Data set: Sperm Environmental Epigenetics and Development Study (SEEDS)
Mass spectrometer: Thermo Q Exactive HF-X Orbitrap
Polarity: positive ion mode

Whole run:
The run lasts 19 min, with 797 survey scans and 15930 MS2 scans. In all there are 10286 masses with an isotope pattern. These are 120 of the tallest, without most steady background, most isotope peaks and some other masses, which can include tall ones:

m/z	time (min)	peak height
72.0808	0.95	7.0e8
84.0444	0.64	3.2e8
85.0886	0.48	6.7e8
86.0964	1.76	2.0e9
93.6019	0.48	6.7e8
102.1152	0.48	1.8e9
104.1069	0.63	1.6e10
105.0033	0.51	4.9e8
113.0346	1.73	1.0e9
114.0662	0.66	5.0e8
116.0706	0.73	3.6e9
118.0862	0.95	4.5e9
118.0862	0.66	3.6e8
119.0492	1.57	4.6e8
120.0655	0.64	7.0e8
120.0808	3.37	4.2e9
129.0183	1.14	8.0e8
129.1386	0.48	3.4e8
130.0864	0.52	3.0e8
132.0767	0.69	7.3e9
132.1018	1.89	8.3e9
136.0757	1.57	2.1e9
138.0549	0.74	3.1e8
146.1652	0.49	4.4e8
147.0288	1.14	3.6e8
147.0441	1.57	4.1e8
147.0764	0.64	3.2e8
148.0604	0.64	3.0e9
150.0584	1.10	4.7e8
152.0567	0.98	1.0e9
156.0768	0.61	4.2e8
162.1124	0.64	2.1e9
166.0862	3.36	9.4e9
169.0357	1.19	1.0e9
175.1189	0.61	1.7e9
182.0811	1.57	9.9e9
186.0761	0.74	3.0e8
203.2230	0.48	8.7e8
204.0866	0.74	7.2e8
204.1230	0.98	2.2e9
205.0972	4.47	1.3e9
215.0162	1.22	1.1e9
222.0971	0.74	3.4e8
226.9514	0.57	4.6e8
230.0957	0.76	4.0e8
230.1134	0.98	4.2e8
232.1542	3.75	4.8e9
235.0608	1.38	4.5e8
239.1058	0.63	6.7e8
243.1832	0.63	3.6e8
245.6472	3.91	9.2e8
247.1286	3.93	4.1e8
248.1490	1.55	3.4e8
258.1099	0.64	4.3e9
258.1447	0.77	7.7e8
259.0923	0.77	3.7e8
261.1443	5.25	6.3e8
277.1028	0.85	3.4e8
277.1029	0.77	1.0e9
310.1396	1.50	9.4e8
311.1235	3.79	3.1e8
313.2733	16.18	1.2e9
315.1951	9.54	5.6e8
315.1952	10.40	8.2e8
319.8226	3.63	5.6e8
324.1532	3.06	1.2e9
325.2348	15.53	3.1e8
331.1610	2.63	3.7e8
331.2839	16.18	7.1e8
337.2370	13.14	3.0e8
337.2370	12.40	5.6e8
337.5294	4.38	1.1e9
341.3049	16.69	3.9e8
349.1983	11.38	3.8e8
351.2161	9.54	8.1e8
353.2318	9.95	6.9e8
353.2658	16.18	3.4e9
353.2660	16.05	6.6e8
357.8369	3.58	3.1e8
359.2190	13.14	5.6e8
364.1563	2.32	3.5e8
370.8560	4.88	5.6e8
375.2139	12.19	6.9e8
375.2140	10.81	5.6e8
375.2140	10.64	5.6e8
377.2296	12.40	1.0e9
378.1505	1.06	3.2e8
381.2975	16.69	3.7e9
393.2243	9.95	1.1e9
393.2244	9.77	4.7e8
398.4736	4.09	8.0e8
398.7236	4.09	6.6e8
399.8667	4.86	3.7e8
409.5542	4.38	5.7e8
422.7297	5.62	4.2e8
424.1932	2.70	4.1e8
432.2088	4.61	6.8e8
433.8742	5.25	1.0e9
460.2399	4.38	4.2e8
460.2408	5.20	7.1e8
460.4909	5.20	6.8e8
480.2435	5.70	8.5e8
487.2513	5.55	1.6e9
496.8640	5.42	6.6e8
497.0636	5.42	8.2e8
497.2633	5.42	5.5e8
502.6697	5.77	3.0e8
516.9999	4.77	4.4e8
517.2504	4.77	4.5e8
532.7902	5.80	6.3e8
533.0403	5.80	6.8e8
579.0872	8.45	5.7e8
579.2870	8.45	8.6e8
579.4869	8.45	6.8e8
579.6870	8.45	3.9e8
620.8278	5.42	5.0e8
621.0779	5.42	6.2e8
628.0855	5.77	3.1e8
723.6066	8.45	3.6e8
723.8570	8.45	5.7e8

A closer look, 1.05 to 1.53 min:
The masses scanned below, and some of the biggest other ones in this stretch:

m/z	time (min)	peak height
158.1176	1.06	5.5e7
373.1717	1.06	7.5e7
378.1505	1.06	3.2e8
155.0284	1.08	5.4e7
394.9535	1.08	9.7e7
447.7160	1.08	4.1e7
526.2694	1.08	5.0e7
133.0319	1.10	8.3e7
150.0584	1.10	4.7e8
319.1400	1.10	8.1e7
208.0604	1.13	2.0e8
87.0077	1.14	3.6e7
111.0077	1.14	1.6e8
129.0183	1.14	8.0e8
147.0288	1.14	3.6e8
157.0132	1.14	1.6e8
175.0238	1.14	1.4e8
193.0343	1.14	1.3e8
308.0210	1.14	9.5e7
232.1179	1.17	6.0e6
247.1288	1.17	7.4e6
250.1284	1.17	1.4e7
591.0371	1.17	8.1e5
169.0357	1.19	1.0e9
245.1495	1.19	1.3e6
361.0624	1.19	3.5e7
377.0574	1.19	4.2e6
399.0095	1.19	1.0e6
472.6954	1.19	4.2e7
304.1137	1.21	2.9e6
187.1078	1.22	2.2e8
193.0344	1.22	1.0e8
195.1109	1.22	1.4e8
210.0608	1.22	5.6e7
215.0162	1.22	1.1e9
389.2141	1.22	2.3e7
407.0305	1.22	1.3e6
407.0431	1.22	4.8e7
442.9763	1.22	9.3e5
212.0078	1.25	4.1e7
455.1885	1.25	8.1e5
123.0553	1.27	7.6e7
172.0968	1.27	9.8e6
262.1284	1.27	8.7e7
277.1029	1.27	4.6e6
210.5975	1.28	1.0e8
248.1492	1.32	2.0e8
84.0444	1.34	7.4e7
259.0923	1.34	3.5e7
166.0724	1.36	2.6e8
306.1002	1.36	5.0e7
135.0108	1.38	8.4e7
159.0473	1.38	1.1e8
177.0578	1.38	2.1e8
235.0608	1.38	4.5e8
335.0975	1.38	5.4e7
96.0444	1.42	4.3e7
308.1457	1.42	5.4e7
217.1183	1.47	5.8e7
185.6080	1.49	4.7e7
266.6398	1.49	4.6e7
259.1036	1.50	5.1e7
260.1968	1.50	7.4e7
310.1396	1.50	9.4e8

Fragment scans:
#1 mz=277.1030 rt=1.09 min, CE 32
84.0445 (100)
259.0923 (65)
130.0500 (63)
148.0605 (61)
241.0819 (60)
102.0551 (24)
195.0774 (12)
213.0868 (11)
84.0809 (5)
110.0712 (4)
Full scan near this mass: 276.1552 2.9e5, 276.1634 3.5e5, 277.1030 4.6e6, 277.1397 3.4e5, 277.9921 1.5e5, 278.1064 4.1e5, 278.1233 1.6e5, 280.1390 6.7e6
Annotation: Ion C10H17N2O7+, likely [M+H]+ of C10H16N2O7; structure open. Estimated probability 0.94. Likely class: Carboxylic acids and derivatives.
Structure candidates for C10H16N2O7 [M+H]+, most likely first: Glu-glu, NC(CCC(=O)O)C(=O)NC(CCC(=O)O)C(=O)O, p=0.19; .gamma.-Glutamyl-L-glutamic Acid, NC(CCC(=O)NC(CCC(=O)O)C(=O)O)C(=O)O, p=0.04; something else, p=0.77
Peaks: 259.0923 C10H15N2O6+ (loss of H2O); 241.0819 C10H13N2O5+ (loss of 2 H2O); 213.0868 C9H13N2O4+ (loss of CH2O2 + H2O); 195.0774 C9H11N2O3+; 148.0605 C5H10NO4+; 130.0500 C5H8NO3+; 102.0551 C4H8NO2+; 84.0809 C5H10N+; 84.0445 C4H6NO+

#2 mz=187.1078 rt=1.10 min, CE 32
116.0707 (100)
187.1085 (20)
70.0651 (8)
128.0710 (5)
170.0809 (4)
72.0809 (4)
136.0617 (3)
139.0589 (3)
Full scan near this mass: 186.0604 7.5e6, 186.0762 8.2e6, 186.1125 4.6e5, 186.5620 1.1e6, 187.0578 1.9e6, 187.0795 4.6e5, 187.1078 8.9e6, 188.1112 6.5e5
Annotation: The ion is C8H15N2O3+. Estimated probability 1.00. Likely class: Carboxylic acids and derivatives.
Peaks: 187.1085 C8H15N2O3+ precursor; 128.0710 C6H10NO2+ (loss of C2H5NO); 116.0707 C5H10NO2+ (loss of C3H5NO); 70.0651 C4H8N+

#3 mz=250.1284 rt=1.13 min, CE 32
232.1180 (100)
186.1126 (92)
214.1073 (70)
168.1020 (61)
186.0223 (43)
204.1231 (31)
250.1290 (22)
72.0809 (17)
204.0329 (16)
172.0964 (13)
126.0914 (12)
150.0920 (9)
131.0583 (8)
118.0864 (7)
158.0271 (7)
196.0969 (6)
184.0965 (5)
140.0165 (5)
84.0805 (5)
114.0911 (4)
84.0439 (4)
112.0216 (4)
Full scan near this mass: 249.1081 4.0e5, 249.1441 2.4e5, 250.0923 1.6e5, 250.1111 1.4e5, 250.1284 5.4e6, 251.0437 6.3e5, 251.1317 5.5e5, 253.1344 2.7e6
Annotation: Ion C10H20NO6+, likely [M+H]+ of C10H19NO6; structure open. Estimated probability 0.95. Likely class: Carboxylic acids and derivatives.
Structure candidates for C10H19NO6 [M+H]+, most likely first: CC(C)C(NCC1(O)OCC(O)C1O)C(=O)O (in silico), p=0.14; CC(C)C(NCC(=O)C(O)C(O)CO)C(=O)O, p=0.13; O=C(O)CCCCNCC1(O)OCC(O)C1O, p=0.04; something else, p=0.69
Peaks: 250.1290 C10H20NO6+ precursor; 232.1180 C10H18NO5+ (loss of H2O); 214.1073 C10H16NO4+ (loss of 2 H2O); 204.1231 C9H18NO4+ (loss of CH2O2); 196.0969 C10H14NO3+ (loss of 3 H2O); 186.1126 C9H16NO3+ (loss of CH2O2 + H2O); 184.0965 C9H14NO3+; 172.0964 C8H14NO3+ (loss of C2H6O3); 168.1020 C9H14NO2+; 150.0920 C9H12NO+; 126.0914 C7H12NO+; 118.0864 C5H12NO2+; 114.0911 C6H12NO+; 84.0805 C5H10N+; 72.0809 C4H10N+

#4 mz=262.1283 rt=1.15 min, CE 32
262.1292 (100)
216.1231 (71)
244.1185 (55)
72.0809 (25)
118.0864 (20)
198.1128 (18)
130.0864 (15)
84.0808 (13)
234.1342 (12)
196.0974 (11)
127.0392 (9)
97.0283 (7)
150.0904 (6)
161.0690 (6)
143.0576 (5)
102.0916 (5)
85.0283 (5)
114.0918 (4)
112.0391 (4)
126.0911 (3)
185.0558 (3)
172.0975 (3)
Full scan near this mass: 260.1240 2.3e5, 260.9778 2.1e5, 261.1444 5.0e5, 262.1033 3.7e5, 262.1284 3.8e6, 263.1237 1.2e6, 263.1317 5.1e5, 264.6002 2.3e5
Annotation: The ion is C11H20NO6+. Estimated probability 1.00. Likely class: Carboxylic acids and derivatives.
Peaks: 262.1292 C11H20NO6+ precursor; 244.1185 C11H18NO5+ (loss of H2O); 234.1342 C10H20NO5+ (loss of CO); 216.1231 C10H18NO4+ (loss of CH2O2); 198.1128 C10H16NO3+ (loss of CH2O2 + H2O); 196.0974 C10H14NO3+; 172.0975 C8H14NO3+ (loss of C3H6O3); 130.0864 C6H12NO2+; 127.0392 C6H7O3+; 126.0911 C7H12NO+; 118.0864 C5H12NO2+; 114.0918 C6H12NO+; 112.0391 C5H6NO2+; 102.0916 C5H12NO+; 97.0283 C5H5O2+; 85.0283 C4H5O2+; 84.0808 C5H10N+; 72.0809 C4H10N+

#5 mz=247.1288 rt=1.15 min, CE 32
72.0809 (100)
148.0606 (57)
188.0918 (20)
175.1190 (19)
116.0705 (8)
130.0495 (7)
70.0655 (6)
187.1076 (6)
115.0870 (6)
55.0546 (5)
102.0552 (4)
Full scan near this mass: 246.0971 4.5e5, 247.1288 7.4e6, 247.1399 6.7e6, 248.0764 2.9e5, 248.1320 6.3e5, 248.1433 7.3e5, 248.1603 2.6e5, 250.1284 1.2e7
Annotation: Tentative: Val-Glu (C10H18N2O5, [M+H]+), CC(C)C(N)C(=O)NC(CCC(=O)O)C(=O)O, or a close isomer. Belongs to Carboxylic acids and derivatives.
Peaks: 148.0606 C5H10NO4+ (loss of C5H9NO); 130.0495 C5H8NO3+; 102.0552 C4H8NO2+; 72.0809 C4H10N+; 55.0546 C4H7+

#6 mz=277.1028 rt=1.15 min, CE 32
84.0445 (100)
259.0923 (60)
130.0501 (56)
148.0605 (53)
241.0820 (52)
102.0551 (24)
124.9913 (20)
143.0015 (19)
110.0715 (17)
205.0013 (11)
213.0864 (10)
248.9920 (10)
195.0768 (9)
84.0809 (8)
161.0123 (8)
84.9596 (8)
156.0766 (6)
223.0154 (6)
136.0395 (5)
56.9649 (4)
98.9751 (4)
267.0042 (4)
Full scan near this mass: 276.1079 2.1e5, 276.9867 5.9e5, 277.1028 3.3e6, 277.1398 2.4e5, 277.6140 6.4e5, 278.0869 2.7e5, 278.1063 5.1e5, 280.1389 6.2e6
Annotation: The ion is C10H17N2O7+. Estimated probability 1.00. Likely class: Carboxylic acids and derivatives.
Peaks: 259.0923 C10H15N2O6+ (loss of H2O); 241.0820 C10H13N2O5+ (loss of 2 H2O); 213.0864 C9H13N2O4+ (loss of CH2O2 + H2O); 195.0768 C9H11N2O3+; 148.0605 C5H10NO4+; 136.0395 C7H6NO2+; 130.0501 C5H8NO3+; 102.0551 C4H8NO2+; 84.0809 C5H10N+; 84.0445 C4H6NO+

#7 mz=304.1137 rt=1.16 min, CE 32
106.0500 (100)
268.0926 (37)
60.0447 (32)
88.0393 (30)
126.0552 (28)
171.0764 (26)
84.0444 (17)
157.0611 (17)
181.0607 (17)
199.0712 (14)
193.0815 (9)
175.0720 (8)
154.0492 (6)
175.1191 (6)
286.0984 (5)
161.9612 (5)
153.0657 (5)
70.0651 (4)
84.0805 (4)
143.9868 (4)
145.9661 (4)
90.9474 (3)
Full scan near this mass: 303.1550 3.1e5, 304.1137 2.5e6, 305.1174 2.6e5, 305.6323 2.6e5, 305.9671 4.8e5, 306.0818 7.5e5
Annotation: Ion C11H18N3O7+, likely [M+H]+ of C11H17N3O7; structure open. Estimated probability 0.89.
Structure candidates, most likely first: O=C1CCC(C(=O)NC(CO)C(=O)NC(CO)C(=O)O)N1 as [M+H]+ (in silico), p=0.09; Glu-Ser-Ser, NC(CCC(=O)O)C(=O)NC(CO)C(=O)NC(CO)C(=O)O as [M+H-H2O]+, p=0.05; something else, p=0.86
Peaks: 268.0926 C11H14N3O5+ (loss of 2 H2O); 199.0712 C8H11N2O4+; 193.0815 C6H13N2O5+; 181.0607 C8H9N2O3+; 175.0720 C6H11N2O4+; 171.0764 C7H11N2O3+; 157.0611 C6H9N2O3+; 154.0492 C7H8NO3+; 153.0657 C7H9N2O2+; 126.0552 C6H8NO2+; 106.0500 C3H8NO3+; 88.0393 C3H6NO2+; 84.0444 C4H6NO+; 60.0447 C2H6NO+

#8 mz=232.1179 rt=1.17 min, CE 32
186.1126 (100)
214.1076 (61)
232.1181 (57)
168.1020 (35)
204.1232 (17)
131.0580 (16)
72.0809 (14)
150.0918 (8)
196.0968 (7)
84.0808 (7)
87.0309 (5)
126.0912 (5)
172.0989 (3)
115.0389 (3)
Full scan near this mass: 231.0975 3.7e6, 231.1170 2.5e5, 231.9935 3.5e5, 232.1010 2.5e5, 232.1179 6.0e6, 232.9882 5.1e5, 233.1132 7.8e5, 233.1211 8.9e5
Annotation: Elutes with scan 3, and together they fit one molecule, C10H19NO6, as [M+H]+ there and [M+H-H2O]+ here. So this ion is probably C10H18NO5+.
Peaks: 232.1181 C10H18NO5+ precursor; 214.1076 C10H16NO4+ (loss of H2O); 204.1232 C9H18NO4+ (loss of CO); 196.0968 C10H14NO3+ (loss of 2 H2O); 186.1126 C9H16NO3+ (loss of CH2O2); 168.1020 C9H14NO2+ (loss of CH2O2 + H2O); 150.0918 C9H12NO+; 126.0912 C7H12NO+; 84.0808 C5H10N+; 72.0809 C4H10N+

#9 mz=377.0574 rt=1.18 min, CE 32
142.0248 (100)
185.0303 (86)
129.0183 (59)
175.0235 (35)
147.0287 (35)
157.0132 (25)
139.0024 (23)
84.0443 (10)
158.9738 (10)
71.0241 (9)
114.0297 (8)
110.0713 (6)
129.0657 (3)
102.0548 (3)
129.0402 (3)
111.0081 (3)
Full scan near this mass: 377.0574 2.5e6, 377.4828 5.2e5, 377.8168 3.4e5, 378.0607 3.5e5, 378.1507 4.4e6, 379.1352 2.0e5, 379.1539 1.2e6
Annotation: C11H13N4O11+ fits the precursor's mass; [M+H]+ of C11H12N4O11. Structure not assigned.
Peaks: 175.0235 C6H7O6+; 157.0132 C6H5O5+; 147.0287 C5H7O5+; 142.0248 C4H4N3O3+; 129.0183 C5H5O4+; 114.0297 C3H4N3O2+; 110.0713 C5H8N3+; 84.0443 C4H6NO+; 71.0241 C2H3N2O+

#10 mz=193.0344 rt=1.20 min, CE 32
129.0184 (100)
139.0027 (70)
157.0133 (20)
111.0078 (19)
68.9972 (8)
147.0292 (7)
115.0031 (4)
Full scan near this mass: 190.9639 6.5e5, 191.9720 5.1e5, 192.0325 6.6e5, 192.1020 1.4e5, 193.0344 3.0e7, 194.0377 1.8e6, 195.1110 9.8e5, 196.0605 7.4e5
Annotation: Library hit: Citric acid; C6H8O7; [M+H]+; O=C(O)CC(O)(CC(=O)O)C(=O)O. (Organic acids and derivatives / Carboxylic acids and derivatives).
Peaks: 157.0133 C6H5O5+ (loss of 2 H2O); 147.0292 C5H7O5+ (loss of CH2O2); 129.0184 C5H5O4+ (loss of CH2O2 + H2O); 115.0031 C4H3O4+ (loss of C2H6O3); 111.0078 C5H3O3+; 68.9972 C3HO2+

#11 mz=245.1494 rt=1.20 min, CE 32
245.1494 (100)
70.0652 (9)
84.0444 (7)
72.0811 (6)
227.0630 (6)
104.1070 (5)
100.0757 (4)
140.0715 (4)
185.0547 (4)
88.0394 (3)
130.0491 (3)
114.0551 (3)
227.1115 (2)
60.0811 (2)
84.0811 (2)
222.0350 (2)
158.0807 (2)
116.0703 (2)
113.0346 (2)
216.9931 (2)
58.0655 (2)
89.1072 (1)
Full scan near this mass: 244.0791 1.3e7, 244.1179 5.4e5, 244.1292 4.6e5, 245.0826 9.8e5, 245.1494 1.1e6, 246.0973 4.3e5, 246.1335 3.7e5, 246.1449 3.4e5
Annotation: The ion is C11H21N2O4+. Estimated probability 0.95.
Peaks: 245.1494 C11H21N2O4+ precursor; 158.0807 C7H12NO3+ (loss of C4H9NO); 140.0715 C7H10NO2+; 130.0491 C5H8NO3+; 116.0703 C5H10NO2+; 114.0551 C5H8NO2+; 113.0346 C4H5N2O2+; 104.1070 C5H14NO+; 100.0757 C5H10NO+; 89.1072 C4H13N2+; 88.0394 C3H6NO2+; 84.0811 C5H10N+; 84.0444 C4H6NO+; 72.0811 C4H10N+; 70.0652 C4H8N+; 60.0811 C3H10N+; 58.0655 C3H8N+

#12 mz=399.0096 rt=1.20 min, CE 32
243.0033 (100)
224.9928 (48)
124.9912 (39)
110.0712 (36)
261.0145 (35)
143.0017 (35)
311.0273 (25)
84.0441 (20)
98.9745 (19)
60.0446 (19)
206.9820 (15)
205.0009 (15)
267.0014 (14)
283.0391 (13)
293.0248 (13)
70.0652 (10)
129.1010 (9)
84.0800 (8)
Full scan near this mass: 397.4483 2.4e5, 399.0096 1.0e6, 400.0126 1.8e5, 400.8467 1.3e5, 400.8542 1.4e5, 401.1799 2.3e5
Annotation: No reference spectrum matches. Candidate ion formulas, none certain: C9H13N4O10P2+, score 0.72. If right, neutral C9H12N4O10P2, [M+H]+. Under C9H13N4O10P2+: assigned ions: 206.9820 C2H9O7P2+, 205.0009 C5H6N2O5P+, 143.0017 C2H9O3P2+, 110.0712 C5H8N3+, 84.0800 C5H10N+, 84.0441 C4H6NO+, 70.0652 C4H8N+, 60.0446 C2H6NO+.

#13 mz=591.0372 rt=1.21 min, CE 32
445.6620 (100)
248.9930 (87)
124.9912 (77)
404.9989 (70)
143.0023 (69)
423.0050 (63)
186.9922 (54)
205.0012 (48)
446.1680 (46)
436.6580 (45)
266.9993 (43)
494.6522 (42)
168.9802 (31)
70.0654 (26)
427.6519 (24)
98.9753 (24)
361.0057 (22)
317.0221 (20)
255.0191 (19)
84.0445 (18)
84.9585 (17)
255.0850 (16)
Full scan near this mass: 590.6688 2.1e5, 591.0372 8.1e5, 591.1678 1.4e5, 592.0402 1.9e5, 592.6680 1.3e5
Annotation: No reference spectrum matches. No formula scored well. By mass alone: 84.0445 C4H6NO+, 70.0654 C4H8N+.

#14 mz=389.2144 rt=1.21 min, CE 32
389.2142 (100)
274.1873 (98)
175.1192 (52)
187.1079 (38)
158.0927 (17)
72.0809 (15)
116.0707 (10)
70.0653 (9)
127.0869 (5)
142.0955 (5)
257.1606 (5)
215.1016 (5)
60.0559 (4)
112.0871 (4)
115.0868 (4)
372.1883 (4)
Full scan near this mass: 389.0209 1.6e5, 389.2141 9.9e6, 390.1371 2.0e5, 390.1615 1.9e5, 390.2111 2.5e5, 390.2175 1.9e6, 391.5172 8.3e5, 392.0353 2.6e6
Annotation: Ion C15H29N6O6+, likely [M+H]+ of C15H28N6O6; structure open. Estimated probability 1.00. Likely class: Polypeptides.
Structure candidates for C15H28N6O6 [M+H]+, most likely first: aspartylvalylarginine, CC(C)C(NC(=O)C(N)CC(=O)O)C(=O)NC(CCCN=C(N)N)C(=O)O, p=0.43; something else, p=0.57
Peaks: 389.2142 C15H29N6O6+ precursor; 274.1873 C11H24N5O3+; 257.1606 C11H21N4O3+; 187.1079 C8H15N2O3+; 175.1192 C6H15N4O2+; 158.0927 C6H12N3O2+; 127.0869 C6H11N2O+; 116.0707 C5H10NO2+; 115.0868 C5H11N2O+; 112.0871 C5H10N3+; 72.0809 C4H10N+; 70.0653 C4H8N+

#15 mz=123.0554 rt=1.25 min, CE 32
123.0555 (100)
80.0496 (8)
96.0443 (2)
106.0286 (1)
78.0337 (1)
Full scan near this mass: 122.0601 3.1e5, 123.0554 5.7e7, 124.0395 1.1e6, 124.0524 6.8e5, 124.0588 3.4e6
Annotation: [M+H]+ of C6H6N2O, probably Nicotinamide, NC(=O)c1cccnc1. Estimated probability 0.90.
Structure candidates for C6H6N2O [M+H]+, most likely first: Nicotinamide, NC(=O)c1cccnc1, p=0.90; something else, p=0.10
Peaks: 123.0555 C6H7N2O+ precursor; 106.0286 C6H4NO+ (loss of NH3); 96.0443 C5H6NO+ (loss of HCN); 80.0496 C5H6N+ (loss of HNCO); 78.0337 C5H4N+ (loss of CH3NO)

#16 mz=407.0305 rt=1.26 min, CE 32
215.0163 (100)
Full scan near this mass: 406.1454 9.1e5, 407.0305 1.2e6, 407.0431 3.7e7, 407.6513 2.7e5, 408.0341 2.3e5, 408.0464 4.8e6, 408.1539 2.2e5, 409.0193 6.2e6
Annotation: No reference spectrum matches. Candidate ion formulas, none certain: C14H16ClN2O8S+, score 0.33. The spectrum may be mixed.

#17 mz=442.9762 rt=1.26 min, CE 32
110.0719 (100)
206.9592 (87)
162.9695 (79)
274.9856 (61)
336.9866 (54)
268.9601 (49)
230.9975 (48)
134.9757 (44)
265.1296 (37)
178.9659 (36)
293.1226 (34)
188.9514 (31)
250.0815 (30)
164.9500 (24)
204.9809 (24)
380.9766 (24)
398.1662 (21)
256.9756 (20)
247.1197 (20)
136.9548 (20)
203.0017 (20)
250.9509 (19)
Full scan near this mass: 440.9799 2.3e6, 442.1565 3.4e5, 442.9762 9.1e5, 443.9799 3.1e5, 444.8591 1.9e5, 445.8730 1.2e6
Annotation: Reads as inorganic or metal-containing ion. Estimated probability 0.80.

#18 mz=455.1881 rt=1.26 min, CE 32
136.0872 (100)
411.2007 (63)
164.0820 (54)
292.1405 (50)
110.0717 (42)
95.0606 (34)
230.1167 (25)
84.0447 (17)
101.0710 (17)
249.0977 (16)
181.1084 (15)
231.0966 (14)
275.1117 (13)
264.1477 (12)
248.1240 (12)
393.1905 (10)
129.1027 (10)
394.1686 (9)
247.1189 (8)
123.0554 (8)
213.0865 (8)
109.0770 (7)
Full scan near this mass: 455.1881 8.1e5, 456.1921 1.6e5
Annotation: Tentative composition C18H27N6O8+. Estimated probability 0.63.
Peaks: 292.1405 C13H18N5O3+; 264.1477 C14H20N2O3+•; 248.1240 C9H18N3O5+; 247.1189 C12H15N4O2+; 231.0966 C7H13N5O4+•; 213.0865 C9H13N2O4+; 181.1084 C8H13N4O+; 164.0820 C8H10N3O+; 136.0872 C7H10N3+; 129.1027 C6H13N2O+; 123.0554 C6H7N2O+; 110.0717 C5H8N3+; 109.0770 C6H9N2+; 101.0710 C4H9N2O+; 95.0606 C5H7N2+; 84.0447 C4H6NO+

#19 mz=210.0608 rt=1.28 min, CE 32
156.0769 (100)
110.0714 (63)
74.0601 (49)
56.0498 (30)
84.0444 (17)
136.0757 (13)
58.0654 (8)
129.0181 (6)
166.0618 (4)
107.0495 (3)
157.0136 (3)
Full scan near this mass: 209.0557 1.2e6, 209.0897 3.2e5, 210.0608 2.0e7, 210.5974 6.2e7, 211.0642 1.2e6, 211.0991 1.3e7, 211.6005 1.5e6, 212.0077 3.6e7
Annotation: Comes out with scan 10, and the two masses fit one molecule, C6H8O7, as [M+H]+ there and [M+NH4]+ here. So this ion is probably C6H12NO7+.

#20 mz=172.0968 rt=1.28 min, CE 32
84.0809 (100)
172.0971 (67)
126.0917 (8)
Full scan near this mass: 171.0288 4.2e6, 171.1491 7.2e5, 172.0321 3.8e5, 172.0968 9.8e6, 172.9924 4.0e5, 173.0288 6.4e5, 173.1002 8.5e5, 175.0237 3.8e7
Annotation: The ion is C8H14NO3+. Estimated probability 1.00.
Peaks: 172.0971 C8H14NO3+ precursor; 126.0917 C7H12NO+ (loss of CH2O2); 84.0809 C5H10N+ (loss of C3H4O3)

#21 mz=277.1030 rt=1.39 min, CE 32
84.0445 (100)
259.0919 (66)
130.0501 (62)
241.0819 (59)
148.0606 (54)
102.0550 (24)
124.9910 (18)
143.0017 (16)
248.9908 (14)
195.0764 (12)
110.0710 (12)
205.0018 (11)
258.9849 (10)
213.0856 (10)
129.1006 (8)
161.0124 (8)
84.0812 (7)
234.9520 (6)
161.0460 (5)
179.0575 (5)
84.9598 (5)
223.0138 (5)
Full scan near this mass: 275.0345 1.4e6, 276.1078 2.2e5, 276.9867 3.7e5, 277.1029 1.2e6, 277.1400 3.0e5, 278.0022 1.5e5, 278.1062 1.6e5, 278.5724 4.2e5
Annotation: [M+H]+ of C10H16N2O7; a weak lead is Glu-glu, NC(CCC(=O)O)C(=O)NC(CCC(=O)O)C(=O)O or something close to it. Estimated probability 0.62.
Peaks: 259.0919 C10H15N2O6+ (loss of H2O); 241.0819 C10H13N2O5+ (loss of 2 H2O); 195.0764 C9H11N2O3+; 148.0606 C5H10NO4+; 130.0501 C5H8NO3+; 102.0550 C4H8NO2+; 84.0812 C5H10N+; 84.0445 C4H6NO+

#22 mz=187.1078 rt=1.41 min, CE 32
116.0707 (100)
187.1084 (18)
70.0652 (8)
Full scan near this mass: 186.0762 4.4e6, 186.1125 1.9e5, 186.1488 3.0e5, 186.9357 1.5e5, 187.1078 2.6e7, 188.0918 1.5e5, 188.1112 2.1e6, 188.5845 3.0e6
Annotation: [M+H]+ of C8H14N2O3; a weak lead is Alanyl-proline, CC(N)C(=O)N1CCCC1C(=O)O or something close to it. Estimated probability 0.69. Likely class: Carboxylic acids and derivatives.
Peaks: 187.1084 C8H15N2O3+ precursor; 116.0707 C5H10NO2+ (loss of C3H5NO); 70.0652 C4H8N+

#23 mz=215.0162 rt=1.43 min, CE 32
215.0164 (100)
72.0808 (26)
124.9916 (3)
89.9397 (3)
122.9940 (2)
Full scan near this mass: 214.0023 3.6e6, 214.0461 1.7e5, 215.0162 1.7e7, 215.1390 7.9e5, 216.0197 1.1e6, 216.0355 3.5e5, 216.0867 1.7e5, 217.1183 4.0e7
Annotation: This mass peaks at the same time as that of scan 10, and the two masses fit one molecule, C6H8O7, as [M+H]+ there and [M+Na]+ here. Going by this scan only: Reads as inorganic or metal-containing ion. A better scan would help confirm this. Estimated probability 0.78.

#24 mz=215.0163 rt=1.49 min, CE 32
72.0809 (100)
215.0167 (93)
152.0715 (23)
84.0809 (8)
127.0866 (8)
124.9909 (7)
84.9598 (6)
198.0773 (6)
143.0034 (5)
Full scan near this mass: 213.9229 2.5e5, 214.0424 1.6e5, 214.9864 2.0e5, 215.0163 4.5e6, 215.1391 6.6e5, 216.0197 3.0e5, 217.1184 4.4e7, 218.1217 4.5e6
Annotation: This mass peaks at the same time as that of scan 10, and together they fit one molecule, C6H8O7, as [M+H]+ there and [M+Na]+ here. That would make the ion C6H8NaO7+.

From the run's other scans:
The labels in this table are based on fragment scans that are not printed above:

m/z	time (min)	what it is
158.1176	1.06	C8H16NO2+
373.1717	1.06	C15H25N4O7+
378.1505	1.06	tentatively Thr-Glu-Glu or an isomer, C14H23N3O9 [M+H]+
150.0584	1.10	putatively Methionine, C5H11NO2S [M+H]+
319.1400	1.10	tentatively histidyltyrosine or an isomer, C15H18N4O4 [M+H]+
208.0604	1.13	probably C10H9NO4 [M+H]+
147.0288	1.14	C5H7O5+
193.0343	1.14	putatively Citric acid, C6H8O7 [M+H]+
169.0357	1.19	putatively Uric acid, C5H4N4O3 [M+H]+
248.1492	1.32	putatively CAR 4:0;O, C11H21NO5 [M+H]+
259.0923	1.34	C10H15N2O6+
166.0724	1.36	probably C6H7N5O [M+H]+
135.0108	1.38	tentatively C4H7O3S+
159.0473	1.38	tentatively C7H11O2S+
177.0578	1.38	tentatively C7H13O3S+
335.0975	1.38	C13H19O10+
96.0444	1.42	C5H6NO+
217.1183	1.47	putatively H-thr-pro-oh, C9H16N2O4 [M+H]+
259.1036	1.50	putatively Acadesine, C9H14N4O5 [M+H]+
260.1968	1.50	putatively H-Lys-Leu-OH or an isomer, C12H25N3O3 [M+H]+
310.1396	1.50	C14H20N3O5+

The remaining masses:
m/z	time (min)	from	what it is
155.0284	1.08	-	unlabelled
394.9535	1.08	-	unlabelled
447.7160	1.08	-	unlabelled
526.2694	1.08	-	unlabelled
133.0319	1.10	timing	probably [M+H-NH3]+ of the molecule that gives 150.0584 (putatively Methionine)
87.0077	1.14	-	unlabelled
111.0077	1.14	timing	probably [M+H-2H2O]+ of the molecule that gives 147.0288 (C5H6O5)
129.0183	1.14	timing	probably [M+H-H2O]+ of the molecule that gives 147.0288 (C5H6O5)
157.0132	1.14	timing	probably [M+H-2H2O]+ of the molecule that gives 193.0343 (putatively Citric acid)
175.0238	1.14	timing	probably [M+H-H2O]+ of the molecule that gives 193.0343 (putatively Citric acid)
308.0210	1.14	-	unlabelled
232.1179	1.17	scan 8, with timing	probably [M+H-H2O]+ of the molecule that gives 250.1284 (C10H19NO6)
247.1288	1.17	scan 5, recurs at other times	tentatively Val-Glu or an isomer, C10H18N2O5 [M+H]+ (perhaps background, or a peak's tail)
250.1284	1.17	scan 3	probably C10H19NO6 [M+H]+
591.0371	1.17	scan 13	unlabelled
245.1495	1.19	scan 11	C11H21N2O4+
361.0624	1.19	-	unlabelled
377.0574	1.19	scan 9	probably C11H12N4O11 [M+H]+
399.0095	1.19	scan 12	unlabelled
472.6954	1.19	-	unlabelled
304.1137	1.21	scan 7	probably C11H17N3O7 [M+H]+
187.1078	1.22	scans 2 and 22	tentatively Alanyl-proline or an isomer, C8H14N2O3 [M+H]+
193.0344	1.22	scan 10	putatively Citric acid, C6H8O7 [M+H]+
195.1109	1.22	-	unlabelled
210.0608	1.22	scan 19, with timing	probably [M+NH4]+ of the molecule that gives 193.0344 (putatively Citric acid)
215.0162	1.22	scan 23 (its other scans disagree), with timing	probably [M+Na]+ of the molecule that gives 193.0344 (putatively Citric acid)
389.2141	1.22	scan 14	probably C15H28N6O6 [M+H]+
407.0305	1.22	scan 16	unlabelled
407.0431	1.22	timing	probably [2M+Na]+ of the molecule that gives 193.0344 (putatively Citric acid)
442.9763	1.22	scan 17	probably an inorganic or metal-containing ion
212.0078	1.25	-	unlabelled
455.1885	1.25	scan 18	tentatively C18H27N6O8+
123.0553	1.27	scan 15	likely Nicotinamide, C6H6N2O [M+H]+
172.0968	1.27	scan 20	C8H14NO3+
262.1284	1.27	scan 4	C11H20NO6+
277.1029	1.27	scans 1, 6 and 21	tentatively Glu-glu or an isomer, C10H16N2O7 [M+H]+
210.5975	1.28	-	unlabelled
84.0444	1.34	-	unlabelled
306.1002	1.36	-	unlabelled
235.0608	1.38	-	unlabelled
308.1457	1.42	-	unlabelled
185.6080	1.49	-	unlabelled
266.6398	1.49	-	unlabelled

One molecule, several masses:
- At 1.10 min, 2 masses probably come from one molecule, putatively Methionine (C5H11NO2S): 150.0584 [M+H]+ and 133.0319 [M+H-NH3]+.
- At 1.14 min, 3 masses probably come from one molecule, putatively Citric acid (C6H8O7): 193.0343 [M+H]+, 175.0238 [M+H-H2O]+ and 157.0132 [M+H-2H2O]+.
- At 1.14 min, 3 masses probably come from one molecule, C5H6O5: 147.0288 [M+H]+, 129.0183 [M+H-H2O]+ and 111.0077 [M+H-2H2O]+.
- At 1.17 min, 2 masses probably come from one molecule, C10H19NO6: 250.1284 [M+H]+ and 232.1179 [M+H-H2O]+.
- At 1.22 min, 4 masses probably come from one molecule, putatively Citric acid (C6H8O7): 193.0344 [M+H]+, 215.0162 [M+Na]+, 210.0608 [M+NH4]+ and 407.0431 [2M+Na]+.